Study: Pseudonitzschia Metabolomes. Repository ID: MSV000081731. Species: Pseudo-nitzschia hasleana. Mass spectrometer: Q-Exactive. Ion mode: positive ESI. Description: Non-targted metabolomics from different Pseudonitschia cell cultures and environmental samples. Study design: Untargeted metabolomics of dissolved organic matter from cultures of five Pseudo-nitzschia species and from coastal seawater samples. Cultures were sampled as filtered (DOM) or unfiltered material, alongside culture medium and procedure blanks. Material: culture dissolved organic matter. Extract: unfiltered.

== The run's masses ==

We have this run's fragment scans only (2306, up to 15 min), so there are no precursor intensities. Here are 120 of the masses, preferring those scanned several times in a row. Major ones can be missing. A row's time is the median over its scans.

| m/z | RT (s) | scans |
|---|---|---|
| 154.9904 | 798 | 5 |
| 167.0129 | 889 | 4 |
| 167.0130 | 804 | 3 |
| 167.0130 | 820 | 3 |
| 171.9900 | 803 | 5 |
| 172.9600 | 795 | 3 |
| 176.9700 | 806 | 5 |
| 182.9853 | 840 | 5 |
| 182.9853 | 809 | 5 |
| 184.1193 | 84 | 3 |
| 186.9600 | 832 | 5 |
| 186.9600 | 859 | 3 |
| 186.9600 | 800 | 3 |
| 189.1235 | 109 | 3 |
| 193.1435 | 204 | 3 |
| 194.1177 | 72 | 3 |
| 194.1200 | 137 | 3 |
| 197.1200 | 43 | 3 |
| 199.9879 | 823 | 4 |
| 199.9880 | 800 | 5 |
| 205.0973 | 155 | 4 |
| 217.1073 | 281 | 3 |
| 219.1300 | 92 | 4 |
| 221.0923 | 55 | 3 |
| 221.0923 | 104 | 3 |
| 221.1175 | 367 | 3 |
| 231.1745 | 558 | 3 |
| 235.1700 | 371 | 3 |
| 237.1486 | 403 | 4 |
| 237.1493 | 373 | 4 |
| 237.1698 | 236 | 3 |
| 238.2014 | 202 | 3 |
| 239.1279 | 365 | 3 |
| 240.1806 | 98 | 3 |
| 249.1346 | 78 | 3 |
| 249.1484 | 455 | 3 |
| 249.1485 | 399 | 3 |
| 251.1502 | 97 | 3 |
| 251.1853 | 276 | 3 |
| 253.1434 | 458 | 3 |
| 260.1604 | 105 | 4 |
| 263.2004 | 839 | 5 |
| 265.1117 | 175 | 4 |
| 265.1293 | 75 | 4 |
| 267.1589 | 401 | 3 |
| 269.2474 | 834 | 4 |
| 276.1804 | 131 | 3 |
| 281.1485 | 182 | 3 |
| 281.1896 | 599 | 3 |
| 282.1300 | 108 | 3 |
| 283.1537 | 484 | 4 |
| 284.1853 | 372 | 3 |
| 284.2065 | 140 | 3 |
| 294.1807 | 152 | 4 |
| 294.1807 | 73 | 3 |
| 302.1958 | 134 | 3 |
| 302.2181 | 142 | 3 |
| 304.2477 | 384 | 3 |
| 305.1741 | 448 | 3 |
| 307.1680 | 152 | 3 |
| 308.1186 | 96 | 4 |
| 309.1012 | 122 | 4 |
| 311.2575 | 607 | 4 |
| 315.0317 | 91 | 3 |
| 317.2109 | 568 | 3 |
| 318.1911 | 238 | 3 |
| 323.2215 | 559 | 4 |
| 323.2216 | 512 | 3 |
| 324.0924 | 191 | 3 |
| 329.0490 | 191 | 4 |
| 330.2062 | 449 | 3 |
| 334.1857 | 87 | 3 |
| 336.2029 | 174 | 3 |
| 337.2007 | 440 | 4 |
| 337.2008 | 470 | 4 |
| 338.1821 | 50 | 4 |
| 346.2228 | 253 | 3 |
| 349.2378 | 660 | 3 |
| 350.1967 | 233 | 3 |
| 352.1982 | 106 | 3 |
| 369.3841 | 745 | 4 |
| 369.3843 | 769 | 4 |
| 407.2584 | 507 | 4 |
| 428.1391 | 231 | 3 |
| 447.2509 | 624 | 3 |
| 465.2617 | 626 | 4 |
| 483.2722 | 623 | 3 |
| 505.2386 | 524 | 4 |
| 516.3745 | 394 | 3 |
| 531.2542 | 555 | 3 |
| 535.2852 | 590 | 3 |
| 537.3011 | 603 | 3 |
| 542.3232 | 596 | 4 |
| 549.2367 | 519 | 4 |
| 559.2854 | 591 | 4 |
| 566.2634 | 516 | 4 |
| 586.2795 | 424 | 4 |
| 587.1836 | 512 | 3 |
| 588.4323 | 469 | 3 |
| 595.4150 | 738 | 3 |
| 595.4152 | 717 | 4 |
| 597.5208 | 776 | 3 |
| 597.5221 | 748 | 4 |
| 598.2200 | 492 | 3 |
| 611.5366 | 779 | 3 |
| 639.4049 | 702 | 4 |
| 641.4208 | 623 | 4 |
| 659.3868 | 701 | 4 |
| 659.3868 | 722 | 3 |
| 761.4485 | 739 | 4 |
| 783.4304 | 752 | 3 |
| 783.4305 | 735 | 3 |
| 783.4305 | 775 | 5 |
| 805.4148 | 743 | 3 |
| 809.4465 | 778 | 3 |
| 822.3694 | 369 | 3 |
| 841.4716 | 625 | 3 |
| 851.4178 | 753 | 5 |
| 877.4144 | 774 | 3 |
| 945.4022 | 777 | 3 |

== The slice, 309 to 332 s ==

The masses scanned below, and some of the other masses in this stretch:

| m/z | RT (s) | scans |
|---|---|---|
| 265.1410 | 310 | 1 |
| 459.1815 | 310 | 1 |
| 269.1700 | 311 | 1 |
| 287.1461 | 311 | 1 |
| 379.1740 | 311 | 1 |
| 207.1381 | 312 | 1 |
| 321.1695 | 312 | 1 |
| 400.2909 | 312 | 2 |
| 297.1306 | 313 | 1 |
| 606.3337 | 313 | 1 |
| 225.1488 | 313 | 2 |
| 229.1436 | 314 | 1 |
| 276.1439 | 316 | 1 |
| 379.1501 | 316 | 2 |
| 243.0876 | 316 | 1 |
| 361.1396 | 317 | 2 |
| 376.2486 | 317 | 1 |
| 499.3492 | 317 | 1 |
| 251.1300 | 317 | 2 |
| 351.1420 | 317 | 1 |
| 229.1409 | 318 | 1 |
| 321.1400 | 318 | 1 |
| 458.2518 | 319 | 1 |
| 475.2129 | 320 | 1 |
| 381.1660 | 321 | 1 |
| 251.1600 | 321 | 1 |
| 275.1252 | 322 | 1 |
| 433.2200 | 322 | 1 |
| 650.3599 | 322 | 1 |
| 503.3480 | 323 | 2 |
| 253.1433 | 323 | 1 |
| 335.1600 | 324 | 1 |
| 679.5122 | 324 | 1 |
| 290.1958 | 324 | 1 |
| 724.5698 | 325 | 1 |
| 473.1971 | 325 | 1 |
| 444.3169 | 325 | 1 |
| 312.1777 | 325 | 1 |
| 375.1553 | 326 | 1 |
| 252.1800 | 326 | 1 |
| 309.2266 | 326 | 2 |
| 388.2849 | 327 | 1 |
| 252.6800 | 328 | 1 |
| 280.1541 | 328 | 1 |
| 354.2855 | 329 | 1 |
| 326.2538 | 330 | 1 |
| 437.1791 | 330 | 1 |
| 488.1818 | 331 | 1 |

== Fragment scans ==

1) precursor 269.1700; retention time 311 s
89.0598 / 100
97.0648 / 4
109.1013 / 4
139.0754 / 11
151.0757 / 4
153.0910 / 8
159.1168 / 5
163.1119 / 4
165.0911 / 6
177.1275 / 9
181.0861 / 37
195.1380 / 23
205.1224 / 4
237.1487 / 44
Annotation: Small ions: 89.0598 C4H9O2+. Often a marker: 89.0598 (polyethylene glycol unit); isomers are possible.

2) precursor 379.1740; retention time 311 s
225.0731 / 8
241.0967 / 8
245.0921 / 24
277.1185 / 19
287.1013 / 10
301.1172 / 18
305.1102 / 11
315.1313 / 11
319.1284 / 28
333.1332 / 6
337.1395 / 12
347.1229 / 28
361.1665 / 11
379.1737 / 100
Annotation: Ion C20H27O7+, likely [M+H]+ of C20H26O7; structure open. Much of the strong signal is not assigned to this ion.

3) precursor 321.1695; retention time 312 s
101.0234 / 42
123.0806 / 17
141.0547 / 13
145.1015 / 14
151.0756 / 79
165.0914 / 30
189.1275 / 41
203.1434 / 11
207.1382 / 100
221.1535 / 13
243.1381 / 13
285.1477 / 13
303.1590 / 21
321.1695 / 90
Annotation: Composition C18H25O5+; not identified further.
Peak formulas, by exact mass: 101.0234 C4H5O3+ | 123.0806 C8H11O+ | 141.0547 C7H9O3+ | 145.1015 C11H13+ | 151.0756 C9H11O2+ | 165.0914 C10H13O2+ | 189.1275 C13H17O+ | 203.1434 C14H19O+ | 207.1382 C13H19O2+ | 221.1535 C14H21O2+ | 243.1381 C16H19O2+ | 285.1477 C18H21O3+ | 303.1590 C18H23O4+ | 321.1695 C18H25O5+ (precursor)

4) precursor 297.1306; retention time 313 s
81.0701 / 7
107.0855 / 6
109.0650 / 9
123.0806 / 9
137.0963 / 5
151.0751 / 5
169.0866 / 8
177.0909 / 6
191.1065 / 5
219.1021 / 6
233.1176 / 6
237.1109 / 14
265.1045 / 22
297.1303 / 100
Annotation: Composition C13H22NaO6+; not identified further. This ion alone may not settle the call.
Peak formulas, by exact mass: 81.0701 C6H9+ | 107.0855 C8H11+ | 109.0650 C7H9O+ | 123.0806 C8H11O+ | 137.0963 C9H13O+ | 151.0751 C9H11O2+ | 169.0866 C9H13O3+ | 177.0909 C11H13O2+ | 191.1065 C12H15O2+ | 219.1021 C13H15O3+ | 237.1109 C11H18NaO4+ | 265.1045 C12H18NaO5+ | 297.1303 C13H22NaO6+ (precursor)

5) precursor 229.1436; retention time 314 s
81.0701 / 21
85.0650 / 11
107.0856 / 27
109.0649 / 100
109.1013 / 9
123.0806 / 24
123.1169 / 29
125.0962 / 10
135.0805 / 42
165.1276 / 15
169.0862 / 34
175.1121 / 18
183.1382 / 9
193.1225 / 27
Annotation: Ion C12H21O4+, likely [M+H]+ of C12H20O4; structure open.
Peak formulas, by exact mass: 81.0701 C6H9+ | 85.0650 C5H9O+ | 107.0856 C8H11+ | 109.0649 C7H9O+ | 109.1013 C8H13+ | 123.0806 C8H11O+ | 123.1169 C9H15+ | 125.0962 C8H13O+ | 135.0805 C9H11O+ | 165.1276 C11H17O+ | 169.0862 C9H13O3+ | 175.1121 C12H15O+ | 183.1382 C11H19O2+ | 193.1225 C12H17O2+

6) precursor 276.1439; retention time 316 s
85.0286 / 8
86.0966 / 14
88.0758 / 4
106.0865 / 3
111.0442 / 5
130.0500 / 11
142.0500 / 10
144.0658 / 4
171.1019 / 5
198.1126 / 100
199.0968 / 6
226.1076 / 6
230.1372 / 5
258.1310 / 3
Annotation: Ion C12H22NO6+, likely [M+H]+ of C12H21NO6; structure open. Class: Carboxylic acids and derivatives.
Peak formulas, by exact mass: 85.0286 C4H5O2+ | 86.0966 C5H12N+ | 88.0758 C4H10NO+ | 111.0442 C6H7O2+ | 130.0500 C5H8NO3+ | 142.0500 C6H8NO3+ | 171.1019 C9H15O3+ | 198.1126 C10H16NO3+ | 199.0968 C10H15O4+ | 226.1076 C11H16NO4+

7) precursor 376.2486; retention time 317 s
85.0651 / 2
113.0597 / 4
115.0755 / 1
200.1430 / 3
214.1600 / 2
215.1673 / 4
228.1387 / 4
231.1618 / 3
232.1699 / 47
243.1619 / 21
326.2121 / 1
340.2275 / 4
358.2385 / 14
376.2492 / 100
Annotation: Composition C22H34NO4+; not identified further.
Peak formulas, by exact mass: 113.0597 C6H9O2+ | 200.1430 C14H18N+ | 214.1600 C15H20N+ | 228.1387 C15H18NO+ | 232.1699 C15H22NO+ | 243.1619 C16H21NO+• | 340.2275 C22H30NO2+ | 358.2385 C22H32NO3+ | 376.2492 C22H34NO4+ (precursor)

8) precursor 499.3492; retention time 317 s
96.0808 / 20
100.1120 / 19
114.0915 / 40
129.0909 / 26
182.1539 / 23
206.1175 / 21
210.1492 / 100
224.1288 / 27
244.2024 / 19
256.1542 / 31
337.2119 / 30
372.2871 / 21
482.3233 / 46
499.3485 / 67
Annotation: Ion C25H47N4O6+, likely [M+H]+ of C25H46N4O6; structure open. Class: Fatty Acyls.
Peak formulas, by exact mass: 96.0808 C6H10N+ | 100.1120 C6H14N+ | 114.0915 C6H12NO+ | 129.0909 C7H13O2+ | 182.1539 C11H20NO+ | 206.1175 C12H16NO2+ | 210.1492 C12H20NO2+ | 224.1288 C12H18NO3+ | 244.2024 C12H26N3O2+ | 256.1542 C13H22NO4+ | 337.2119 C18H29N2O4+ | 372.2871 C19H38N3O4+ | 482.3233 C25H44N3O6+ | 499.3485 C25H47N4O6+ (precursor)

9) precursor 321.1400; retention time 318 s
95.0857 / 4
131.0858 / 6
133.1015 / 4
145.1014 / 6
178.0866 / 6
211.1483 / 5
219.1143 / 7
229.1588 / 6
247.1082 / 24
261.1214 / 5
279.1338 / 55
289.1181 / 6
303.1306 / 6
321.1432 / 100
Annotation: Neutral losses: H2O to 303.1306. Small ions: 131.0858 C10H11+, 95.0857 C7H11+.

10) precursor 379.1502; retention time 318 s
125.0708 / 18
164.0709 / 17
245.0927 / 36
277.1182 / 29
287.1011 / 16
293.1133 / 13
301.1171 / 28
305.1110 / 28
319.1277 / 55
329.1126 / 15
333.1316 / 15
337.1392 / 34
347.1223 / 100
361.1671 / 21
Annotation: Ion C18H23N2O7+, likely [M+H]+ of C18H22N2O7; structure open. This scan alone may not settle the call.
Peak formulas, by exact mass: 125.0708 C6H9N2O+ | 164.0709 C9H10NO2+ | 245.0927 C13H13N2O3+ | 277.1182 C14H17N2O4+ | 287.1011 C12H17NO7+• | 293.1133 C14H17N2O5+ | 301.1171 C13H19NO7+• | 329.1126 C17H17N2O5+ | 337.1392 C16H21N2O6+

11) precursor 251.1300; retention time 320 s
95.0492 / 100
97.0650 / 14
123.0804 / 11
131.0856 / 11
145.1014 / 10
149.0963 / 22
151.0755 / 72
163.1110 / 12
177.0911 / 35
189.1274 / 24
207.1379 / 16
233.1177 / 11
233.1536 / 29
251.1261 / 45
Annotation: Small ions: 149.0963 C10H13O+, 145.1014 C11H13+, 131.0856 C10H11+.

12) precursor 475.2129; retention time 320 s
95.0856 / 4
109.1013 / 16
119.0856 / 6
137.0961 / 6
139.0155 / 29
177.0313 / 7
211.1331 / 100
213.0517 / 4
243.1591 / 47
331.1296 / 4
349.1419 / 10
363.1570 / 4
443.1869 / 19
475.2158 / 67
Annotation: Neutral losses: CH4O to 443.1869. Small ions: 137.0961 C9H13O+, 119.0856 C9H11+, 109.1013 C8H13+.

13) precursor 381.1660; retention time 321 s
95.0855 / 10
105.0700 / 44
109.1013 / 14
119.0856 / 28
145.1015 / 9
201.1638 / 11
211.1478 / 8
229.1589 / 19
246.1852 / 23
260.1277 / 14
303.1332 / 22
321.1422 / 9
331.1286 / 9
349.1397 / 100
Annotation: Neutral losses: CH4O to 349.1397. Tentative formulas, best first: C18H25N2O7+ 0.62. Top candidate: [M+H]+ of C18H24N2O7. Under C18H25N2O7+: fragments: 349.1397 C17H21N2O6+, 331.1286 C17H19N2O5+, 303.1332 C16H19N2O4+, 260.1277 C15H18NO3+, 246.1852 C16H24NO+, 229.1589 C16H21O+, 211.1478 C16H19+, 201.1638 C15H21+, 145.1015 C11H13+, 119.0856 C9H11+, 109.1013 C8H13+, 105.0700 C8H9+, 95.0855 C7H11+.

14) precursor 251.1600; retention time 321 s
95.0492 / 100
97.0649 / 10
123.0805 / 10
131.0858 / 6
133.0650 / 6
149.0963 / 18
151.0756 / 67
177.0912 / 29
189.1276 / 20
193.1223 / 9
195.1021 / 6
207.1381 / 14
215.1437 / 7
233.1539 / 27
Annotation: Small ions: 97.0649 C6H9O+.

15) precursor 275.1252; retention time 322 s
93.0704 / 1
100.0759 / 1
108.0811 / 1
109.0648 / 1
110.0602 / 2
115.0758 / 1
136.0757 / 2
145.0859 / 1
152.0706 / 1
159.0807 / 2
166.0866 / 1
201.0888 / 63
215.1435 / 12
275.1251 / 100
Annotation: Ion C14H20NaO4+, likely [M+Na]+ of C14H20O4; structure open. This ion alone may not settle the call.
Peak formulas, by exact mass: 201.0888 C11H14NaO2+ | 275.1251 C14H20NaO4+ (precursor)

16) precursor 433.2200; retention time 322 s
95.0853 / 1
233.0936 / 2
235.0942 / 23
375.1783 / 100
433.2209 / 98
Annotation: Composition C22H34NaO7+; not identified further.
Peak formulas, by exact mass: 235.0942 C11H16NaO4+ | 375.1783 C19H28NaO6+ | 433.2209 C22H34NaO7+ (precursor)

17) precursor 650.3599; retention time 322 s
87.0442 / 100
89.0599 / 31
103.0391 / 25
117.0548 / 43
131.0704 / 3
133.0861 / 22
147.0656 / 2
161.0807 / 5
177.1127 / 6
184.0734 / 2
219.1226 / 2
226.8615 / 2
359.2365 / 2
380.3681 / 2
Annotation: Ion C27H56NO16+, likely [M+NH4]+ of C27H52O16; structure open.
Peak formulas, by exact mass: 87.0442 C4H7O2+ | 89.0599 C4H9O2+ | 103.0391 C4H7O3+ | 117.0548 C5H9O3+ | 133.0861 C6H13O3+ | 161.0807 C7H13O4+ | 177.1127 C8H17O4+

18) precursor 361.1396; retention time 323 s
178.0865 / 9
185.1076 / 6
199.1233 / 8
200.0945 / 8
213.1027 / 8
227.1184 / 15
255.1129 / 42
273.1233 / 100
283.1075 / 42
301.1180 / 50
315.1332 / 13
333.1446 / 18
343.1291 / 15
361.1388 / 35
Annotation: Ion C18H21N2O6+, likely [M+H]+ of C18H20N2O6; structure open.
Structure candidates for C18H20N2O6 [M+H]+, most likely first: CC1=C(CCC(=O)O)C(=Cc2[nH]c(C=O)c(C)c2CCC(=O)O)NC1=O (in silico): 0.09 | Cc1c(-c2[nH]c(C=O)c(CCC(=O)O)c2C)[nH]c(C=O)c1CCC(=O)O (in silico): 0.03 | Cc1c(C=O)[nH]c(-c2[nH]c(C=O)c(C)c2CCC(=O)O)c1CCC(=O)O (in silico): 0.03 | not listed: 0.85
Peak formulas, by exact mass: 178.0865 C10H12NO2+ | 185.1076 C12H13N2+ | 199.1233 C13H15N2+ | 213.1027 C13H13N2O+ | 227.1184 C14H15N2O+ | 255.1129 C15H15N2O2+ | 273.1233 C15H17N2O3+ | 283.1075 C16H15N2O3+ | 301.1180 C16H17N2O4+ | 315.1332 C17H19N2O4+ | 333.1446 C17H21N2O5+ | 343.1291 C18H19N2O5+ | 361.1388 C18H21N2O6+ (precursor)

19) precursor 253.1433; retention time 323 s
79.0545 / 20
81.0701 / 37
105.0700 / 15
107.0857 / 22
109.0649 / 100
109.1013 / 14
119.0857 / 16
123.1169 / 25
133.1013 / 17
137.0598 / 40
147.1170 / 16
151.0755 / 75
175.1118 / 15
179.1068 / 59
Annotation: Appears at about the same time as scan 15, and the two masses fit one molecule, C14H20O4, as [M+Na]+ there and [M+H]+ here. So this ion is probably C14H21O4+.
Peak formulas, by exact mass: 79.0545 C6H7+ | 81.0701 C6H9+ | 105.0700 C8H9+ | 107.0857 C8H11+ | 109.0649 C7H9O+ | 109.1013 C8H13+ | 119.0857 C9H11+ | 123.1169 C9H15+ | 133.1013 C10H13+ | 137.0598 C8H9O2+ | 147.1170 C11H15+ | 151.0755 C9H11O2+ | 175.1118 C12H15O+ | 179.1068 C11H15O2+

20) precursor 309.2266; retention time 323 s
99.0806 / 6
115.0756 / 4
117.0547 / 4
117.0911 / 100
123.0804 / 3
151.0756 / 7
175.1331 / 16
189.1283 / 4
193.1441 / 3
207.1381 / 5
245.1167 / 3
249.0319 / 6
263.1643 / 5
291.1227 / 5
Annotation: Ion C15H33O6+, likely [M+H]+ of C15H32O6; structure open. Class: Organooxygen compounds.
Structure candidates for C15H32O6 [M+H]+, most likely first: PPG (5), CC(O)COC(C)COC(C)COC(C)COC(C)CO: 0.19 | OCCCOCCCOCCCOCCCOCCCO: 0.10 | CC(O)COCC(C)OC(C)COCC(C)OC(C)CO: 0.08 | CC(O)COC(C)COCC(C)OCC(C)OCC(C)O: 0.05 | CC(O)COCC(C)OCC(C)OCC(C)OCC(C)O (in silico): 0.03 | not listed: 0.55
Peak formulas, by exact mass: 99.0806 C6H11O+ | 117.0911 C6H13O2+ | 151.0756 C9H11O2+ | 175.1331 C9H19O3+ | 207.1381 C13H19O2+

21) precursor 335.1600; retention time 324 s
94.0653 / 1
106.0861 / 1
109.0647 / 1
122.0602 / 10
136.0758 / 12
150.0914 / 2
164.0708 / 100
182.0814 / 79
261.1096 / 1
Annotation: Composition C17H23N2O5+; not identified further.
Structure candidates for C17H22N2O5 [M+H]+, most likely first: CC(=O)c1c(C)[nH]c(C(=O)N2CC3COCCC3(C(=O)O)C2)c1C: 0.34 | not listed: 0.66
Peak formulas, by exact mass: 122.0602 C7H8NO+ | 136.0758 C8H10NO+ | 164.0708 C9H10NO2+ | 182.0814 C9H12NO3+

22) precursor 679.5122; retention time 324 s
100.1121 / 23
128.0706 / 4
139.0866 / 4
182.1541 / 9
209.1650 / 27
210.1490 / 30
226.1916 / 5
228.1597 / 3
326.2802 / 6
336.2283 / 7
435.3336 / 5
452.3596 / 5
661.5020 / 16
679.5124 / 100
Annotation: Tentatively O=C1CCCCC(=O)NCCCCCCNC(=O)CCCCC(=O)NCCCCCCNC(=O)CCCCC(=O)NCCCCCCN1 or a related isomer (C36H66N6O6, [M+H]+). Class: Lactams.
Structure candidates for C36H66N6O6 [M+H]+, most likely first: O=C1CCCCC(=O)NCCCCCCNC(=O)CCCCC(=O)NCCCCCCNC(=O)CCCCC(=O)NCCCCCCN1: 0.35 | not listed: 0.65
Peak formulas, by exact mass: 100.1121 C6H14N+ | 128.0706 C6H10NO2+ | 139.0866 C7H11N2O+ | 182.1541 C11H20NO+ | 209.1650 C12H21N2O+ | 210.1490 C12H20NO2+ | 226.1916 C12H24N3O+ | 228.1597 C12H22NO3+ | 326.2802 C18H36N3O2+ | 336.2283 C18H30N3O3+ | 435.3336 C24H43N4O3+ | 452.3596 C24H46N5O3+ | 661.5020 C36H65N6O5+ | 679.5124 C36H67N6O6+ (precursor)

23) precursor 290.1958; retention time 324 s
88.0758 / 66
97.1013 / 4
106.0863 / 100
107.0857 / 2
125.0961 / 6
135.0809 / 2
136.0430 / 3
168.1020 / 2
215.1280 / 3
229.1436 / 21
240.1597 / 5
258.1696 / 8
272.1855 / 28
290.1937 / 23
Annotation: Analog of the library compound (O=C(CCCCCCCCCO)N(CCO)CCO); mass difference +13.9793, +O -H2. Formula C14H27NO5, [M+H]+. The link is tentative.
Peak formulas, by exact mass: 88.0758 C4H10NO+ | 97.1013 C7H13+ | 106.0863 C4H12NO2+ | 107.0857 C8H11+ | 125.0961 C8H13O+ | 229.1436 C12H21O4+ | 272.1855 C14H26NO4+ | 290.1937 C14H28NO5+ (precursor)

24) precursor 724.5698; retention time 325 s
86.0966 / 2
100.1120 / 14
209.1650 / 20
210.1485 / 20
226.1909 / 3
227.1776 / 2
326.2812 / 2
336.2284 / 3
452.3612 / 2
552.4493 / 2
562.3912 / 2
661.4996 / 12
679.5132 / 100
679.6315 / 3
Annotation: Neutral losses: C2H7N to 679.5132. Small ions: 100.1120 C6H14N+.

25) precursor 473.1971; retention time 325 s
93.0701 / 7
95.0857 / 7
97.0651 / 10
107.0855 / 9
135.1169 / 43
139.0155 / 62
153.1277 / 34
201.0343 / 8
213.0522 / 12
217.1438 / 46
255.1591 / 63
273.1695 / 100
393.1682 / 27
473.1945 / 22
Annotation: Small ions: 153.1277 C10H17O+, 135.1169 C10H15+, 107.0855 C8H11+, 97.0651 C6H9O+, 95.0857 C7H11+, 93.0701 C7H9+. Tentative formulas, best first: C24H34NaO6S+ 0.18.

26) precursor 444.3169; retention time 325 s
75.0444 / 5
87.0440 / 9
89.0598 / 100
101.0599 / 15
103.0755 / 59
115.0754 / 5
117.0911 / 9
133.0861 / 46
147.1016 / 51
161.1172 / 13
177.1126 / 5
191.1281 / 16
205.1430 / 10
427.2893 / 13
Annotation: Ion C20H46NO9+, likely [M+NH4]+ of C20H42O9; structure open. Class: Organooxygen compounds.
Peak formulas, by exact mass: 75.0444 C3H7O2+ | 87.0440 C4H7O2+ | 89.0598 C4H9O2+ | 101.0599 C5H9O2+ | 103.0755 C5H11O2+ | 115.0754 C6H11O2+ | 117.0911 C6H13O2+ | 133.0861 C6H13O3+ | 147.1016 C7H15O3+ | 161.1172 C8H17O3+ | 177.1126 C8H17O4+ | 191.1281 C9H19O4+ | 205.1430 C10H21O4+ | 427.2893 C20H43O9+

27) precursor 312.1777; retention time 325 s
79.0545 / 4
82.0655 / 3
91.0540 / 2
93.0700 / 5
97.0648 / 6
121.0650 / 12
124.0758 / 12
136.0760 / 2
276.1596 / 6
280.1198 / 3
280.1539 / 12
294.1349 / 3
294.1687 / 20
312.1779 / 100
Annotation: Comes out with scan 23, and together they fit one molecule, C14H27NO5, as [M+H]+ there and [M+Na]+ here. So this ion is probably C14H27NNaO5+.
Peak formulas, by exact mass: 79.0545 C6H7+ | 82.0655 C5H8N+ | 91.0540 C7H7+ | 93.0700 C7H9+ | 97.0648 C6H9O+ | 121.0650 C8H9O+ | 124.0758 C7H10NO+ | 136.0760 C8H10NO+ | 294.1687 C14H25NNaO4+ | 312.1779 C14H27NNaO5+ (precursor)

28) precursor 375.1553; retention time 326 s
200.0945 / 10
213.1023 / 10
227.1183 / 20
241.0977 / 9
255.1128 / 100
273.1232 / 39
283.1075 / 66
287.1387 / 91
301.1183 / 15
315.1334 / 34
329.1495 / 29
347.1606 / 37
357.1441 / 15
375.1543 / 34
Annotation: Ion C19H23N2O6+, likely [M+H]+ of C19H22N2O6; structure open.
Structure candidates for C19H22N2O6 [M+H]+, most likely first: COC(=O)CCc1c(C=O)[nH]c(C=C2NC(=O)C(CCC(=O)O)=C2C)c1C (in silico): 0.08 | Cc1c(C=O)[nH]c(Cc2[nH]c(C=O)c(C)c2CCC(=O)O)c1CCC(=O)O: 0.04 | COC(=O)CCc1c(C=C2NC(=O)C(C)=C2CCC(=O)O)[nH]c(C=O)c1C (in silico): 0.03 | COC(=O)CCC1=C(C)C(=O)NC1=Cc1[nH]c(C=O)c(C)c1CCC(=O)O (in silico): 0.03 | not listed: 0.82
Peak formulas, by exact mass: 200.0945 C12H12N2O+• | 213.1023 C13H13N2O+ | 227.1183 C14H15N2O+ | 241.0977 C14H13N2O2+ | 255.1128 C15H15N2O2+ | 273.1232 C15H17N2O3+ | 283.1075 C16H15N2O3+ | 287.1387 C16H19N2O3+ | 301.1183 C16H17N2O4+ | 315.1334 C17H19N2O4+ | 329.1495 C18H21N2O4+ | 347.1606 C18H23N2O5+ | 357.1441 C19H21N2O5+ | 375.1543 C19H23N2O6+ (precursor)

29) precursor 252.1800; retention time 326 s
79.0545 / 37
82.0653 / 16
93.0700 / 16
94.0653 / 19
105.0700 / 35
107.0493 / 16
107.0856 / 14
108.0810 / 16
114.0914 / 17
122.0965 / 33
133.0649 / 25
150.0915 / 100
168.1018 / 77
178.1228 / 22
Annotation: Tentative formulas, best first: C11H26NO5+ 0.58. Under C11H26NO5+: fragments: 168.1018 C9H14NO2+, 150.0915 C9H12NO+, 133.0649 C9H9O+, 107.0856 C8H11+, 107.0493 C7H7O+, 105.0700 C8H9+, 93.0700 C7H9+, 79.0545 C6H7+.

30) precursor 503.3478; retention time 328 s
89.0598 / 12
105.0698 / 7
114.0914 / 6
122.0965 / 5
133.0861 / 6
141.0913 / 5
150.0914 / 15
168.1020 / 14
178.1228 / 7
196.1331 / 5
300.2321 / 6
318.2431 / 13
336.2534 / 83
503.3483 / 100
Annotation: Composition C29H47N2O5+; not identified further.
Peak formulas, by exact mass: 105.0698 C8H9+ | 114.0914 C6H12NO+ | 122.0965 C8H12N+ | 141.0913 C8H13O2+ | 150.0914 C9H12NO+ | 168.1020 C9H14NO2+ | 178.1228 C11H16NO+ | 196.1331 C11H18NO2+ | 300.2321 C20H30NO+ | 318.2431 C20H32NO2+ | 336.2534 C20H34NO3+ | 503.3483 C29H47N2O5+ (precursor)

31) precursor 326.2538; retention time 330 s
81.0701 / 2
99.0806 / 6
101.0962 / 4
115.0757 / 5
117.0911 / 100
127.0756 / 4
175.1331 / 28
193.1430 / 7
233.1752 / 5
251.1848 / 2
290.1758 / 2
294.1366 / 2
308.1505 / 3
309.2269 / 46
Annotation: Elutes with scan 20, and the two masses fit one molecule, C15H32O6, as [M+H]+ there and [M+NH4]+ here. Tentatively PPG (5), CC(O)COC(C)COC(C)COC(C)COC(C)CO or a related isomer (C15H32O6, [M+NH4]+). Class: Organooxygen compounds.
Structure candidates for C15H32O6 [M+NH4]+, most likely first: PPG (5), CC(O)COC(C)COC(C)COC(C)COC(C)CO: 0.33 | OCCCOCCCOCCCOCCCOCCCO: 0.22 | CC(O)COCC(C)OCC(C)OCC(C)OCC(C)O (in silico): 0.06 | CC(O)COC(C)COCC(C)OCC(C)OCC(C)O: 0.04 | CC(O)COCC(C)OC(C)COCC(C)OC(C)CO: 0.03 | not listed: 0.32
Peak formulas, by exact mass: 99.0806 C6H11O+ | 115.0757 C6H11O2+ | 117.0911 C6H13O2+ | 127.0756 C7H11O2+ | 175.1331 C9H19O3+ | 193.1430 C9H21O4+ | 233.1752 C12H25O4+ | 309.2269 C15H33O6+

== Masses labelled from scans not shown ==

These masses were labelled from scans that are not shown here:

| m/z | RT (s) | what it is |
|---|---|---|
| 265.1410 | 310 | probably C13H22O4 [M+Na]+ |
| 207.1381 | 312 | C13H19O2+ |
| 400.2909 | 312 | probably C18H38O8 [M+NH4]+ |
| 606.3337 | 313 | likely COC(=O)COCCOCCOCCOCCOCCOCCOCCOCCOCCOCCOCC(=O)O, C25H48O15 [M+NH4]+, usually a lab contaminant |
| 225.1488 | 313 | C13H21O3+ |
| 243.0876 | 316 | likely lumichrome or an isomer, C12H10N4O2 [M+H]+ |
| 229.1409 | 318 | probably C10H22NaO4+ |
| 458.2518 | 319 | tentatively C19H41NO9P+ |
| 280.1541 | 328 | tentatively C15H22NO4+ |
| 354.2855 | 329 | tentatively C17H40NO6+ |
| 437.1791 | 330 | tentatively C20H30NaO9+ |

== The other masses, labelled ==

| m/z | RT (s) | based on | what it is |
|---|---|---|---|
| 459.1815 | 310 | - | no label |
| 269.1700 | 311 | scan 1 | no label |
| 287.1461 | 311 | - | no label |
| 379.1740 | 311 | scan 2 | probably C20H26O7 [M+H]+ (the spectrum may be mixed) |
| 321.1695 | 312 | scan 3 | C18H25O5+ |
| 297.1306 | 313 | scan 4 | probably C13H22NaO6+ |
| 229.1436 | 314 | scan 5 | probably C12H20O4 [M+H]+ |
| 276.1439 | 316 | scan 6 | probably C12H21NO6 [M+H]+ |
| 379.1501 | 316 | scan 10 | probably C18H22N2O7 [M+H]+ |
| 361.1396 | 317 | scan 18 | probably C18H20N2O6 [M+H]+ |
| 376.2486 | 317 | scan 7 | C22H34NO4+ |
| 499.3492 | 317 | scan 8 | probably C25H46N4O6 [M+H]+ |
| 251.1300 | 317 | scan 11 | no label |
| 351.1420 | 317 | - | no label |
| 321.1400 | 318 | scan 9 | no label |
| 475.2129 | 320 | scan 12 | no label |
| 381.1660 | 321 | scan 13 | no label |
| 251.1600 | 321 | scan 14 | no label |
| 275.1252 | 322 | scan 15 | probably C14H20O4 [M+Na]+ |
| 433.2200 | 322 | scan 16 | C22H34NaO7+ |
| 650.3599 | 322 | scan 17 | probably C27H52O16 [M+NH4]+ |
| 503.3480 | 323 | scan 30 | C29H47N2O5+ |
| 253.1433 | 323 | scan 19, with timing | probably [M+H]+ of the molecule that gives 275.1252 (C14H20O4) |
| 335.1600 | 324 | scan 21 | C17H23N2O5+ |
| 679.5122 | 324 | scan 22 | tentatively O=C1CCCCC(=O)NCCCCCCNC(=O)CCCCC(=O)NCCCCCCNC(=O)CCCCC(=O)NCCCCCCN1 or an isomer, C36H66N6O6 [M+H]+, usually a lab contaminant |
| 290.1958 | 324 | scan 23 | probably C14H27NO5 [M+H]+ |
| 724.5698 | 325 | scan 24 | no label |
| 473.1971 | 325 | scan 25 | no label |
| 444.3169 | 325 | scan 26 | probably C20H42O9 [M+NH4]+ |
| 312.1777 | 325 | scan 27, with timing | probably [M+Na]+ of the molecule that gives 290.1958 (C14H27NO5) |
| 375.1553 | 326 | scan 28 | probably C19H22N2O6 [M+H]+ |
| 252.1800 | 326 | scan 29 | no label |
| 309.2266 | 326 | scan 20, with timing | probably [M+H]+ of the molecule that gives 326.2538 (tentatively PPG (5) or an isomer), usually a lab contaminant |
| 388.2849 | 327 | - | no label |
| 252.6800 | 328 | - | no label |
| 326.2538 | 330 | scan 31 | tentatively PPG (5) or an isomer, C15H32O6 [M+NH4]+, usually a lab contaminant |
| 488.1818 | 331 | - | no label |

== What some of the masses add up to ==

- At 322 s, 2 masses probably come from one molecule, C14H20O4: 275.1252 [M+Na]+ and 253.1433 [M+H]+.
- At 324 s, 2 masses probably come from one molecule, C14H27NO5: 290.1958 [M+H]+ and 312.1777 [M+Na]+.
- At 330 s, 2 masses probably come from one molecule, tentatively PPG (5) or an isomer (C15H32O6), usually a lab contaminant: 326.2538 [M+NH4]+ and 309.2266 [M+H]+.